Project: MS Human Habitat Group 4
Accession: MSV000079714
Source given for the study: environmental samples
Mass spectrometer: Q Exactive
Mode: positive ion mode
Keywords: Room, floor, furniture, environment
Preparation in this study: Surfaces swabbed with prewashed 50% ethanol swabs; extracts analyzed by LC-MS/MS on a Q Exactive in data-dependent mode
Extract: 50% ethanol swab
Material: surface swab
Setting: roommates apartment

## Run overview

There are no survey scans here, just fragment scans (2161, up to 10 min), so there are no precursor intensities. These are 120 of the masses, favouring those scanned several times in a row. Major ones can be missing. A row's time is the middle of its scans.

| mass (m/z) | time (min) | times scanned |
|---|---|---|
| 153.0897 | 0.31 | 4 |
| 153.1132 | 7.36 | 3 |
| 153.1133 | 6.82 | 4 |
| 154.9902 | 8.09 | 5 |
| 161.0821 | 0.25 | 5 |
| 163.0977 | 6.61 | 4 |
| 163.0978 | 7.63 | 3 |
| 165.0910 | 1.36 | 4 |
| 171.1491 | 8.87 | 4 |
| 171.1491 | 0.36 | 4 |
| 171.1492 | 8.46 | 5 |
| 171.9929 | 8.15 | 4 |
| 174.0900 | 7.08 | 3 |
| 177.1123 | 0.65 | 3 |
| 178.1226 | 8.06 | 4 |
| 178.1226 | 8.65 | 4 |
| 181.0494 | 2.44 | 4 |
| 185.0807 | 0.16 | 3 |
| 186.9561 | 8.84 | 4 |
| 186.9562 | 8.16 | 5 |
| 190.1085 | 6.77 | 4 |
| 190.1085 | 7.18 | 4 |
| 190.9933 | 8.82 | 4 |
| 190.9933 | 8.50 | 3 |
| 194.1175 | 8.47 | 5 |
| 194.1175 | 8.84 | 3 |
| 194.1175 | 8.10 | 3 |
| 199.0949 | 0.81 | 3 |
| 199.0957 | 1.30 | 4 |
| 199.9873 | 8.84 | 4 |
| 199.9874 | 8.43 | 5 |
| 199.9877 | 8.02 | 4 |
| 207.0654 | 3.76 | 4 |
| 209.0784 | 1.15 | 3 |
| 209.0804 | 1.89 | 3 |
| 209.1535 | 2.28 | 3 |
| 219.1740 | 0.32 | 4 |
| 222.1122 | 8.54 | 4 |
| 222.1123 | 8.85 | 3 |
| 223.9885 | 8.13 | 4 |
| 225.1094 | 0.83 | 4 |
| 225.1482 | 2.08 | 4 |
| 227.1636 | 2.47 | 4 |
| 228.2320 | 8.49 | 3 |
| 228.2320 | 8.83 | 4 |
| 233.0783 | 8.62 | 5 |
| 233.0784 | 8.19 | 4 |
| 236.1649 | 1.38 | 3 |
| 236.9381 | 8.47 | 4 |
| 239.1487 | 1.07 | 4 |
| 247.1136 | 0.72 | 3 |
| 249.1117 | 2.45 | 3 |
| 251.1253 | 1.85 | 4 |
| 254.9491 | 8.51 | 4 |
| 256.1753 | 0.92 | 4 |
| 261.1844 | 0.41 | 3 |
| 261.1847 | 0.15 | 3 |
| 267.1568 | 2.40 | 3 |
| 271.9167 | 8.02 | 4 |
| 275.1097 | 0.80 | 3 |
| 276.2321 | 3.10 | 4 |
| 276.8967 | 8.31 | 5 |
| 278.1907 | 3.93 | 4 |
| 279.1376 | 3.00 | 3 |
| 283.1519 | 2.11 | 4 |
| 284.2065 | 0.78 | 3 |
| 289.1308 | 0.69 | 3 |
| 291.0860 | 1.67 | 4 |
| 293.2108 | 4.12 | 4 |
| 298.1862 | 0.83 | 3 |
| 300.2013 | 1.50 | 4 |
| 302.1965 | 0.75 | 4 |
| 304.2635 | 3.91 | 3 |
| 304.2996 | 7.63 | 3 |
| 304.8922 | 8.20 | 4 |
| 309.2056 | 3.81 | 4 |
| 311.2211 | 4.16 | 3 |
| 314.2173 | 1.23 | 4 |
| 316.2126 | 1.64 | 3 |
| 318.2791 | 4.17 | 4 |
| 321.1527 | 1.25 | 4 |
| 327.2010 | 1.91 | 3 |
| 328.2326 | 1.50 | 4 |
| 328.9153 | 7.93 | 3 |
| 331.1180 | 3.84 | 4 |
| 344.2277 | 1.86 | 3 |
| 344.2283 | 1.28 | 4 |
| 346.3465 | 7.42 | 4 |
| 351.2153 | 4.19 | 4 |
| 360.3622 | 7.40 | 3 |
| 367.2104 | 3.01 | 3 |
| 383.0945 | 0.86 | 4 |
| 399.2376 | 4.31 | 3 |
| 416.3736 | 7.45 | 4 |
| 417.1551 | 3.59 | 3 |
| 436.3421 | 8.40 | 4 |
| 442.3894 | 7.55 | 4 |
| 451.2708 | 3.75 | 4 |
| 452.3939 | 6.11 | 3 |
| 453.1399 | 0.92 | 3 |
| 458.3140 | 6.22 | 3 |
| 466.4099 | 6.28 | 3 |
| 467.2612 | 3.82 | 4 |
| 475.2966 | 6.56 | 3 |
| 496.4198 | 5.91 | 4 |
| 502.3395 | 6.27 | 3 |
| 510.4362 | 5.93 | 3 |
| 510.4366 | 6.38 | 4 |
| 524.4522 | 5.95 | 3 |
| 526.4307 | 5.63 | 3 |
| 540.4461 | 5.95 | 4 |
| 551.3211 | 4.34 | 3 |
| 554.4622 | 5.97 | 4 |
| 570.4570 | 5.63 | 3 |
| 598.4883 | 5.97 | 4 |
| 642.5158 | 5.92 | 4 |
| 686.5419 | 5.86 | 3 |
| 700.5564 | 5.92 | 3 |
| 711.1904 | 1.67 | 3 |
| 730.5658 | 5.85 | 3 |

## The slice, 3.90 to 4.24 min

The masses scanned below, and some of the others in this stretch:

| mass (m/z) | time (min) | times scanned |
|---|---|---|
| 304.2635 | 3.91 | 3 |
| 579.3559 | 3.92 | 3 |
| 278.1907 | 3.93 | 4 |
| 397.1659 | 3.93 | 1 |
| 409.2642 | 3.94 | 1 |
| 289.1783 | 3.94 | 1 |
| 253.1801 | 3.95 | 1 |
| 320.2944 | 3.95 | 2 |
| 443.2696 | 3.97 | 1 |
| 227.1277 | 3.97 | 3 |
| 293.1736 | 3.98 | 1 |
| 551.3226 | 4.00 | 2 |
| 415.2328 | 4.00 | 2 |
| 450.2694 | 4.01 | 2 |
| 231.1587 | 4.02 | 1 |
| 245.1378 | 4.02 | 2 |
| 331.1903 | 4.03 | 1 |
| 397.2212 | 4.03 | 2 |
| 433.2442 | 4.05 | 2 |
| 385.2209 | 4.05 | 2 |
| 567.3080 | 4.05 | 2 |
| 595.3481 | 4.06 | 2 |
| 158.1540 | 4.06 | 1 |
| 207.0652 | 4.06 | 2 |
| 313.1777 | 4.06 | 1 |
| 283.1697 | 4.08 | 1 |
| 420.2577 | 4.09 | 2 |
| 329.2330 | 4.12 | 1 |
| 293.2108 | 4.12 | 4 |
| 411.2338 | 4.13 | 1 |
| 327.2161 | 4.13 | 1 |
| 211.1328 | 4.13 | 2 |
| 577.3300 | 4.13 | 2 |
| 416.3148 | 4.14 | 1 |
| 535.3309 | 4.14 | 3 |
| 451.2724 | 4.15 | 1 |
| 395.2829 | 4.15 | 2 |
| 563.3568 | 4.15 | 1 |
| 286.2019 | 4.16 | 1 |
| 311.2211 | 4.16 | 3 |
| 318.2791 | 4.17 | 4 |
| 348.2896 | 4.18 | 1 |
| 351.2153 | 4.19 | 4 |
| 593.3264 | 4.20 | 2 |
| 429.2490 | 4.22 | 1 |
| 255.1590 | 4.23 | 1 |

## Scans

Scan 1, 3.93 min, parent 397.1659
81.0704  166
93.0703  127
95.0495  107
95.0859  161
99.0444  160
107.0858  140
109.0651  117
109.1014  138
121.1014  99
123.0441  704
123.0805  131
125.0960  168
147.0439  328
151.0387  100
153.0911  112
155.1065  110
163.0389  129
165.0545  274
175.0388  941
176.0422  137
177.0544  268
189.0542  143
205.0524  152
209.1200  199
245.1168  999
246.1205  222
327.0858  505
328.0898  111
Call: By mass alone: 155.1065 C9H15O2+, 125.0960 C8H13O+, 123.0805 C8H11O+, 123.0441 C7H7O2+, 121.1014 C9H13+, 109.1014 C8H13+, 109.0651 C7H9O+, 107.0858 C8H11+, 99.0444 C5H7O2+, 95.0859 C7H11+, 95.0495 C6H7O+, 93.0703 C7H9+, 81.0704 C6H9+. No confident formula. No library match.

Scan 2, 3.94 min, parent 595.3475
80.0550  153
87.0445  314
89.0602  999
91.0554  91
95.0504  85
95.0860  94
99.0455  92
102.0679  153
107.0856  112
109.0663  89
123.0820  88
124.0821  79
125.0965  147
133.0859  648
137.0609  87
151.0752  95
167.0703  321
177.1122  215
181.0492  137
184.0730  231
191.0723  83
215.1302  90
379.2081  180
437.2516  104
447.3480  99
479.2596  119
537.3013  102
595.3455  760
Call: By mass alone: 125.0965 C8H13O+, 107.0856 C8H11+, 95.0860 C7H11+, 89.0602 C4H9O2+, 87.0445 C4H7O2+. Commonly read as 89.0602 (polyethylene glycol unit), though other structures fit. No confident formula. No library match.

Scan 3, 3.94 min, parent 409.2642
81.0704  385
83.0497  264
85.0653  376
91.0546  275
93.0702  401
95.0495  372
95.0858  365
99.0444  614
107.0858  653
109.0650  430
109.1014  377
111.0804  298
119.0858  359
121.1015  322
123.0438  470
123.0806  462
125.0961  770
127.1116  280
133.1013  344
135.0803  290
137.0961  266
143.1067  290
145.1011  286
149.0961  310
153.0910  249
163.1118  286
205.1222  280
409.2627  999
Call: By mass alone: 163.1118 C11H15O+, 149.0961 C10H13O+, 145.1011 C11H13+, 143.1067 C8H15O2+, 137.0961 C9H13O+, 135.0803 C9H11O+, 127.1116 C8H15O+, 125.0961 C8H13O+, 123.0806 C8H11O+, 121.1015 C9H13+, 119.0858 C9H11+, 111.0804 C7H11O+, 109.1014 C8H13+, 109.0650 C7H9O+, 107.0858 C8H11+, 99.0444 C5H7O2+, 95.0858 C7H11+, 95.0495 C6H7O+, 93.0702 C7H9+, 91.0546 C7H7+, 85.0653 C5H9O+, 83.0497 C5H7O+, 81.0704 C6H9+. Commonly read as 91.0546 (benzyl or tropylium), though other structures fit. No confident formula. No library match.

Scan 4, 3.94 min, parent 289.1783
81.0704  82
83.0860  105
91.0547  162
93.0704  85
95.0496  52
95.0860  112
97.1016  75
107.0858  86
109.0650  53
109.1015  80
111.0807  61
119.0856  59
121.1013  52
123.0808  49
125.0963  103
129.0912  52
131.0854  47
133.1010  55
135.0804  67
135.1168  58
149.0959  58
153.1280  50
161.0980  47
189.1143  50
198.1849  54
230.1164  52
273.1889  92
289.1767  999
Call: By mass alone: 153.1280 C10H17O+, 135.1168 C10H15+, 135.0804 C9H11O+, 131.0854 C10H11+, 129.0912 C7H13O2+, 125.0963 C8H13O+, 123.0808 C8H11O+, 121.1013 C9H13+, 119.0856 C9H11+, 111.0807 C7H11O+, 109.1015 C8H13+, 109.0650 C7H9O+, 107.0858 C8H11+, 97.1016 C7H13+, 95.0860 C7H11+, 95.0496 C6H7O+, 93.0704 C7H9+, 91.0547 C7H7+, 83.0860 C6H11+, 81.0704 C6H9+. Commonly read as 91.0547 (benzyl or tropylium), though other structures fit. No confident formula. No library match.

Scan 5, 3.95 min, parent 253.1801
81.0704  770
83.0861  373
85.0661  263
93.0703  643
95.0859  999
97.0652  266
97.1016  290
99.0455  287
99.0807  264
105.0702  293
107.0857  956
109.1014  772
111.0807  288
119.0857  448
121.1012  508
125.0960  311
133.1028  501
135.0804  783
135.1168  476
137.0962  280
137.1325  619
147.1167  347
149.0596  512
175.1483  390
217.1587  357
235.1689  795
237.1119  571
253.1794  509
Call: C15H25O3+; most likely C15H24O3 as [M+H]+. No structure assigned.
Annotated peaks: 81.0704 C6H9+; 83.0861 C6H11+; 93.0703 C7H9+; 95.0859 C7H11+; 97.0652 C6H9O+; 97.1016 C7H13+; 99.0807 C6H11O+; 105.0702 C8H9+; 107.0857 C8H11+; 109.1014 C8H13+; 111.0807 C7H11O+; 119.0857 C9H11+; 121.1012 C9H13+; 125.0960 C8H13O+; 135.0804 C9H11O+; 135.1168 C10H15+; 137.0962 C9H13O+; 137.1325 C10H17+; 147.1167 C11H15+; 175.1483 C13H19+ (loss of C2H6O3); 217.1587 C15H21O+ (loss of 2 H2O); 235.1689 C15H23O2+ (loss of H2O); 253.1794 precursor

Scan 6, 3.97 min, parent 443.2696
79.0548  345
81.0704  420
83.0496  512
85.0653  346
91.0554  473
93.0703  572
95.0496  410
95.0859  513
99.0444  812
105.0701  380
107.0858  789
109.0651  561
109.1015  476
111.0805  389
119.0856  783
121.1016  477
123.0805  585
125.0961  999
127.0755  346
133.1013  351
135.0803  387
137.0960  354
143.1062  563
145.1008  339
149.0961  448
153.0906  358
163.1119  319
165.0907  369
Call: By mass alone: 163.1119 C11H15O+, 149.0961 C10H13O+, 145.1008 C11H13+, 137.0960 C9H13O+, 135.0803 C9H11O+, 127.0755 C7H11O2+, 125.0961 C8H13O+, 123.0805 C8H11O+, 121.1016 C9H13+, 119.0856 C9H11+, 111.0805 C7H11O+, 109.1015 C8H13+, 109.0651 C7H9O+, 107.0858 C8H11+, 105.0701 C8H9+, 99.0444 C5H7O2+, 95.0859 C7H11+, 95.0496 C6H7O+, 93.0703 C7H9+, 85.0653 C5H9O+, 83.0496 C5H7O+, 81.0704 C6H9+, 79.0548 C6H7+. Ranked ion formulas (unconfirmed): C29H35N2O2+, score 0.21. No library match.

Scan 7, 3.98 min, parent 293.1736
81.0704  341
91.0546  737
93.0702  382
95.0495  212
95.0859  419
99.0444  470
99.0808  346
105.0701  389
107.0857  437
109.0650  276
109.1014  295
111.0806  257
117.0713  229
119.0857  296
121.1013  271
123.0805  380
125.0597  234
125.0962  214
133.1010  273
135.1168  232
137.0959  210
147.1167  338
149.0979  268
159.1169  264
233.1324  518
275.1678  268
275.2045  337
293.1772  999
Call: Losses from the precursor: C6H10O4 to 147.1167. By mass alone: 159.1169 C12H15+, 147.1167 C11H15+, 135.1168 C10H15+, 125.0962 C8H13O+, 125.0597 C7H9O2+, 123.0805 C8H11O+, 121.1013 C9H13+, 119.0857 C9H11+, 111.0806 C7H11O+, 109.1014 C8H13+, 109.0650 C7H9O+, 107.0857 C8H11+, 105.0701 C8H9+, 99.0808 C6H11O+, 99.0444 C5H7O2+, 95.0859 C7H11+, 95.0495 C6H7O+, 93.0702 C7H9+, 91.0546 C7H7+, 81.0704 C6H9+. Commonly read as 91.0546 (benzyl or tropylium), though other structures fit. No confident formula. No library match.

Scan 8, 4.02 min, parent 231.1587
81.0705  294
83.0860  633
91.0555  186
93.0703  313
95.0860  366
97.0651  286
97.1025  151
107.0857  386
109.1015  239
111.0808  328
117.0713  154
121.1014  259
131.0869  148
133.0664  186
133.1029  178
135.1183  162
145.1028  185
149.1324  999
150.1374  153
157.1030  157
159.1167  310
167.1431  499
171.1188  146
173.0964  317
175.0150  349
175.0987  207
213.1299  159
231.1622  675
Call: Formula C12H22O4, ion [M+H]+. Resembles Dodecanedioic acid (O=C(O)CCCCCCCCCCC(=O)O) but not peak for peak; possibly an isomer. In shorthand, FA 12:1;O2. Chain isomers are possible.
Annotated peaks: 81.0705 C6H9+; 83.0860 C6H11+; 93.0703 C7H9+; 95.0860 C7H11+; 97.0651 C6H9O+; 107.0857 C8H11+; 109.1015 C8H13+; 111.0808 C7H11O+; 121.1014 C9H13+; 149.1324 C11H17+; 159.1167 C12H15+; 167.1431 C11H19O+ (loss of CH2O2 + H2O)

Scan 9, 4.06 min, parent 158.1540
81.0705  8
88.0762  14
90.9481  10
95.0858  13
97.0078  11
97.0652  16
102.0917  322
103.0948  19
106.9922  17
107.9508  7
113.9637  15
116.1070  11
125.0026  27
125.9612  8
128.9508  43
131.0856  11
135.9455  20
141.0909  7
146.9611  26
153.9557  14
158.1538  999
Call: C9H20NO+; most likely C9H19NO as [M+H]+. No structure assigned.
Annotated peaks: 88.0762 C4H10NO+ (loss of C5H10); 95.0858 C7H11+; 102.0917 C5H12NO+ (loss of C4H8); 158.1538 precursor

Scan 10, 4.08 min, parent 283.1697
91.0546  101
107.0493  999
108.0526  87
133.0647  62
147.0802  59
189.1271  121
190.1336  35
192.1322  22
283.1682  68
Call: The ion is C19H23O2+.
Ranked candidates for C19H24O3 [M+H-H2O]+: 10% Centrolobol, Oc1ccc(CCCCC(O)CCc2ccc(O)cc2)cc1; 90% none of these
Annotated peaks: 91.0546 C7H7+; 107.0493 C7H7O+; 133.0647 C9H9O+; 147.0802 C10H11O+; 189.1271 C13H17O+ (loss of C6H6O); 283.1682 precursor

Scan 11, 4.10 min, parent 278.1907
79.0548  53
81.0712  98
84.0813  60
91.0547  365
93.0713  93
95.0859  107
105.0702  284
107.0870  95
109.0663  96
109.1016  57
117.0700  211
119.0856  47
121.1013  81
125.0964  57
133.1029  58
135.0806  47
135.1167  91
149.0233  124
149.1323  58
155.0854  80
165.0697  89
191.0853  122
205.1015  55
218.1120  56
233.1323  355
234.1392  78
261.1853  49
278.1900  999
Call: Tentative composition C20H24N+.
Annotated peaks: 79.0548 C6H7+; 84.0813 C5H10N+; 91.0547 C7H7+; 95.0859 C7H11+; 105.0702 C8H9+; 109.1016 C8H13+; 117.0700 C9H9+; 119.0856 C9H11+; 121.1013 C9H13+; 135.1167 C10H15+; 149.1323 C11H17+; 155.0854 C12H11+; 165.0697 C13H9+; 191.0853 C15H11+ (loss of C5H13N); 205.1015 C16H13+ (loss of C4H11N); 233.1323 C18H17+ (loss of C2H7N); 278.1900 precursor

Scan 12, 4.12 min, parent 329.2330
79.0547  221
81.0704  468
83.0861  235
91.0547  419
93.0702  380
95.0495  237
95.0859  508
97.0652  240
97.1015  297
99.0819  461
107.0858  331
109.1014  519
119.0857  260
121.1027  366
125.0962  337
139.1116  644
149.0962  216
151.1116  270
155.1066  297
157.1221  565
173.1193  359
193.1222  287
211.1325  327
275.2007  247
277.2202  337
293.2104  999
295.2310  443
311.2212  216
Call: C18H33O5+; most likely C18H32O5 as [M+H]+. No structure assigned.
Annotated peaks: 79.0547 C6H7+; 81.0704 C6H9+; 83.0861 C6H11+; 91.0547 C7H7+; 93.0702 C7H9+; 95.0495 C6H7O+; 95.0859 C7H11+; 97.0652 C6H9O+; 97.1015 C7H13+; 107.0858 C8H11+; 109.1014 C8H13+; 119.0857 C9H11+; 125.0962 C8H13O+; 139.1116 C9H15O+; 149.0962 C10H13O+; 151.1116 C10H15O+; 155.1066 C9H15O2+; 157.1221 C9H17O2+; 211.1325 C12H19O3+; 275.2007 C18H27O2+ (loss of 3 H2O); 293.2104 C18H29O3+ (loss of 2 H2O); 311.2212 C18H31O4+ (loss of H2O)

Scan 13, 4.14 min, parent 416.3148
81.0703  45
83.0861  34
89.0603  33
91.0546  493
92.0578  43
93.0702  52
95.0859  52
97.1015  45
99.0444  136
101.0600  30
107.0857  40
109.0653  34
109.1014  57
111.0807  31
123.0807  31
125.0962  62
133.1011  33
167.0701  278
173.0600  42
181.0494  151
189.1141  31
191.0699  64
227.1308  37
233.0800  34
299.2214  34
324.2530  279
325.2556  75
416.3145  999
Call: Tentative composition C26H42NO3+.
Annotated peaks: 81.0703 C6H9+; 83.0861 C6H11+; 91.0546 C7H7+; 93.0702 C7H9+; 95.0859 C7H11+; 97.1015 C7H13+; 99.0444 C5H7O2+; 101.0600 C5H9O2+; 107.0857 C8H11+; 109.0653 C7H9O+; 109.1014 C8H13+; 111.0807 C7H11O+; 123.0807 C8H11O+; 125.0962 C8H13O+; 167.0701 C9H11O3+; 173.0600 C11H9O2+; 191.0699 C11H11O3+; 324.2530 C19H34NO3+ (loss of C7H8); 416.3145 precursor

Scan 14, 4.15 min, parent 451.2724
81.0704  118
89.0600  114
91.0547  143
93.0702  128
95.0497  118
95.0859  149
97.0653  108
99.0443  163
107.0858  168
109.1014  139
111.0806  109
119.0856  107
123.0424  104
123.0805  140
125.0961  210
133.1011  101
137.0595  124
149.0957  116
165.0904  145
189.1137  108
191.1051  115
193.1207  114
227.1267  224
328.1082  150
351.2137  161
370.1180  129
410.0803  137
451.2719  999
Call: Tentative composition C21H40NO9+. The selected precursor is its M+1 isotope peak.

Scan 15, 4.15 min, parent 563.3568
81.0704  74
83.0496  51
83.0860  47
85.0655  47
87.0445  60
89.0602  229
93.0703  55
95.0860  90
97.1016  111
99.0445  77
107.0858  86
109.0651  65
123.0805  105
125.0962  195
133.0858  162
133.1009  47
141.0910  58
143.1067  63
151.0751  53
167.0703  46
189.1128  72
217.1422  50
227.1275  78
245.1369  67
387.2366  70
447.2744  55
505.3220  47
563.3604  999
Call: Formula only (level 4): ion C32H51O8+; adduct uncertain.
Annotated peaks: 81.0704 C6H9+; 83.0496 C5H7O+; 83.0860 C6H11+; 85.0655 C5H9O+; 87.0445 C4H7O2+; 93.0703 C7H9+; 95.0860 C7H11+; 97.1016 C7H13+; 99.0445 C5H7O2+; 107.0858 C8H11+; 109.0651 C7H9O+; 123.0805 C8H11O+; 125.0962 C8H13O+; 141.0910 C8H13O2+; 143.1067 C8H15O2+; 151.0751 C9H11O2+; 167.0703 C9H11O3+; 189.1128 C9H17O4+; 227.1275 C12H19O4+; 387.2366 C20H35O7+; 447.2744 C26H39O6+; 563.3604 precursor

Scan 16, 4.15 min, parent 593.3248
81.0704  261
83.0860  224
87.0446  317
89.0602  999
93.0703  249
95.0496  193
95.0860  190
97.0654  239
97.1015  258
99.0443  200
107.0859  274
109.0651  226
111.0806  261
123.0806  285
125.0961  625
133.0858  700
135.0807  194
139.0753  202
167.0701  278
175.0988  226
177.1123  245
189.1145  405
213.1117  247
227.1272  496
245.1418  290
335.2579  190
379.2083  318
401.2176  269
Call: By mass alone: 135.0807 C9H11O+, 125.0961 C8H13O+, 123.0806 C8H11O+, 111.0806 C7H11O+, 109.0651 C7H9O+, 107.0859 C8H11+, 99.0443 C5H7O2+, 97.1015 C7H13+, 97.0654 C6H9O+, 95.0860 C7H11+, 95.0496 C6H7O+, 93.0703 C7H9+, 89.0602 C4H9O2+, 87.0446 C4H7O2+, 83.0860 C6H11+, 81.0704 C6H9+. Commonly read as 89.0602 (polyethylene glycol unit), though other structures fit. No confident formula. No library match.

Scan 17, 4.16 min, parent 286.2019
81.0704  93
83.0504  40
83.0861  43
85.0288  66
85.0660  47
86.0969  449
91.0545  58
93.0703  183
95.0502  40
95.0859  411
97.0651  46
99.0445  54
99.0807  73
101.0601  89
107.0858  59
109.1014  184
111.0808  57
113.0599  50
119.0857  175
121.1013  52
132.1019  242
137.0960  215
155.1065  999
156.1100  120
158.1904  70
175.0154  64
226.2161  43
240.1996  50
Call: The ion is C15H28NO4+.
Annotated peaks: 81.0704 C6H9+; 83.0861 C6H11+; 85.0288 C4H5O2+; 86.0969 C5H12N+; 91.0545 C7H7+; 93.0703 C7H9+; 95.0502 C6H7O+; 95.0859 C7H11+; 97.0651 C6H9O+; 99.0445 C5H7O2+; 99.0807 C6H11O+; 101.0601 C5H9O2+; 107.0858 C8H11+; 109.1014 C8H13+; 111.0808 C7H11O+; 113.0599 C6H9O2+; 119.0857 C9H11+; 121.1013 C9H13+; 132.1019 C6H14NO2+; 137.0960 C9H13O+; 155.1065 C9H15O2+; 158.1904 C10H24N+

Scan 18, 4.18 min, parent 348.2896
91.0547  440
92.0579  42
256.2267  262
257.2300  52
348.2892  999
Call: C22H38NO2+; most likely C22H38NO2 as [M]+. No structure assigned.
Ranked candidates for C22H38NO2 [M]+: 16% C[N+](C)(CCCCCCCCCCCCC(=O)O)Cc1ccccc1 (in silico); 7% Benzyl-(1-methoxycarbonyl-undecyl)-dimethyl-ammonium, CCCCCCCCCCC(C(=O)OC)[N+](C)(C)Cc1ccccc1; 77% none of these
Annotated peaks: 91.0547 C7H7+; 256.2267 C15H30NO2+ (loss of C7H8); 348.2892 precursor

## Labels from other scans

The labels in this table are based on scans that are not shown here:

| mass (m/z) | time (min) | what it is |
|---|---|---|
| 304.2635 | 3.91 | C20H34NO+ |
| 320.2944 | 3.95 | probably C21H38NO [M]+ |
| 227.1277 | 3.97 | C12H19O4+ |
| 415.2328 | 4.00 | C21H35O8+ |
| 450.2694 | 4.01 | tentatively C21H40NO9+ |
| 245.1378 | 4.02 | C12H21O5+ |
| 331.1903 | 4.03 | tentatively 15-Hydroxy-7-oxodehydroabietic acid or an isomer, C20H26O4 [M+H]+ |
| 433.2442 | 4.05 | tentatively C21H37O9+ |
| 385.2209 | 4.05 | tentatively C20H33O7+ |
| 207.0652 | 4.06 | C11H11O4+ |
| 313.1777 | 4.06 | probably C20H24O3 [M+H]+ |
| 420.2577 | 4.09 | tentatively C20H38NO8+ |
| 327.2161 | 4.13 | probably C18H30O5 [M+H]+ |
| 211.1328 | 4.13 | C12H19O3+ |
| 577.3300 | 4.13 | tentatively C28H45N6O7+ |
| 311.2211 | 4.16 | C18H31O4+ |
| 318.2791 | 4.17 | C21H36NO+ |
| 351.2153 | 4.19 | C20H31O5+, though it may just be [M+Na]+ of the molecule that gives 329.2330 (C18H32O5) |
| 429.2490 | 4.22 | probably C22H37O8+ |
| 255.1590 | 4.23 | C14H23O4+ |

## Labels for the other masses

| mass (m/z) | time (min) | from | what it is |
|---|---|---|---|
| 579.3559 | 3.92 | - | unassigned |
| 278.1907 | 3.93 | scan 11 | tentatively C20H24N+ |
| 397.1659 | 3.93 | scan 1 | unassigned |
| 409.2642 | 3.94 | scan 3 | unassigned |
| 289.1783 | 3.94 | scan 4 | unassigned |
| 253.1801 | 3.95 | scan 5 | probably C15H24O3 [M+H]+ |
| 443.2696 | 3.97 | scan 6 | unassigned |
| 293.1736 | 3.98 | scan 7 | unassigned |
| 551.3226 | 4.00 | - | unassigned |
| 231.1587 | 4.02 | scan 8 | tentatively Dodecanedioic acid or an isomer, C12H22O4 [M+H]+ |
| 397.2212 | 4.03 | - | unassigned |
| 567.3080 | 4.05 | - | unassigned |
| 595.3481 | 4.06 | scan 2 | unassigned |
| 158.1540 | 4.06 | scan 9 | probably C9H19NO [M+H]+ |
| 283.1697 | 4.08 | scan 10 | C19H23O2+ |
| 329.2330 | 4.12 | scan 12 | probably C18H32O5 [M+H]+ |
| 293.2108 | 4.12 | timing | probably [M+H-2H2O]+ of the molecule that gives 329.2330 (C18H32O5) |
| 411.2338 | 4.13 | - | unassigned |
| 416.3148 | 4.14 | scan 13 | tentatively C26H42NO3+ |
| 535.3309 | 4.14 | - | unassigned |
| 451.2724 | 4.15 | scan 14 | perhaps an isotope peak of C21H40NO9+ |
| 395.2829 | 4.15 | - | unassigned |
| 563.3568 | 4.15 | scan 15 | C32H51O8+ |
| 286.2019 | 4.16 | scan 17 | C15H28NO4+ |
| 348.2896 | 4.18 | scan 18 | probably C22H38NO2 [M]+ |
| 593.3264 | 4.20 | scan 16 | unassigned |

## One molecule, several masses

- At 4.12 min, 2 masses probably come from one molecule, C18H32O5: 329.2330 [M+H]+ and 293.2108 [M+H-2H2O]+.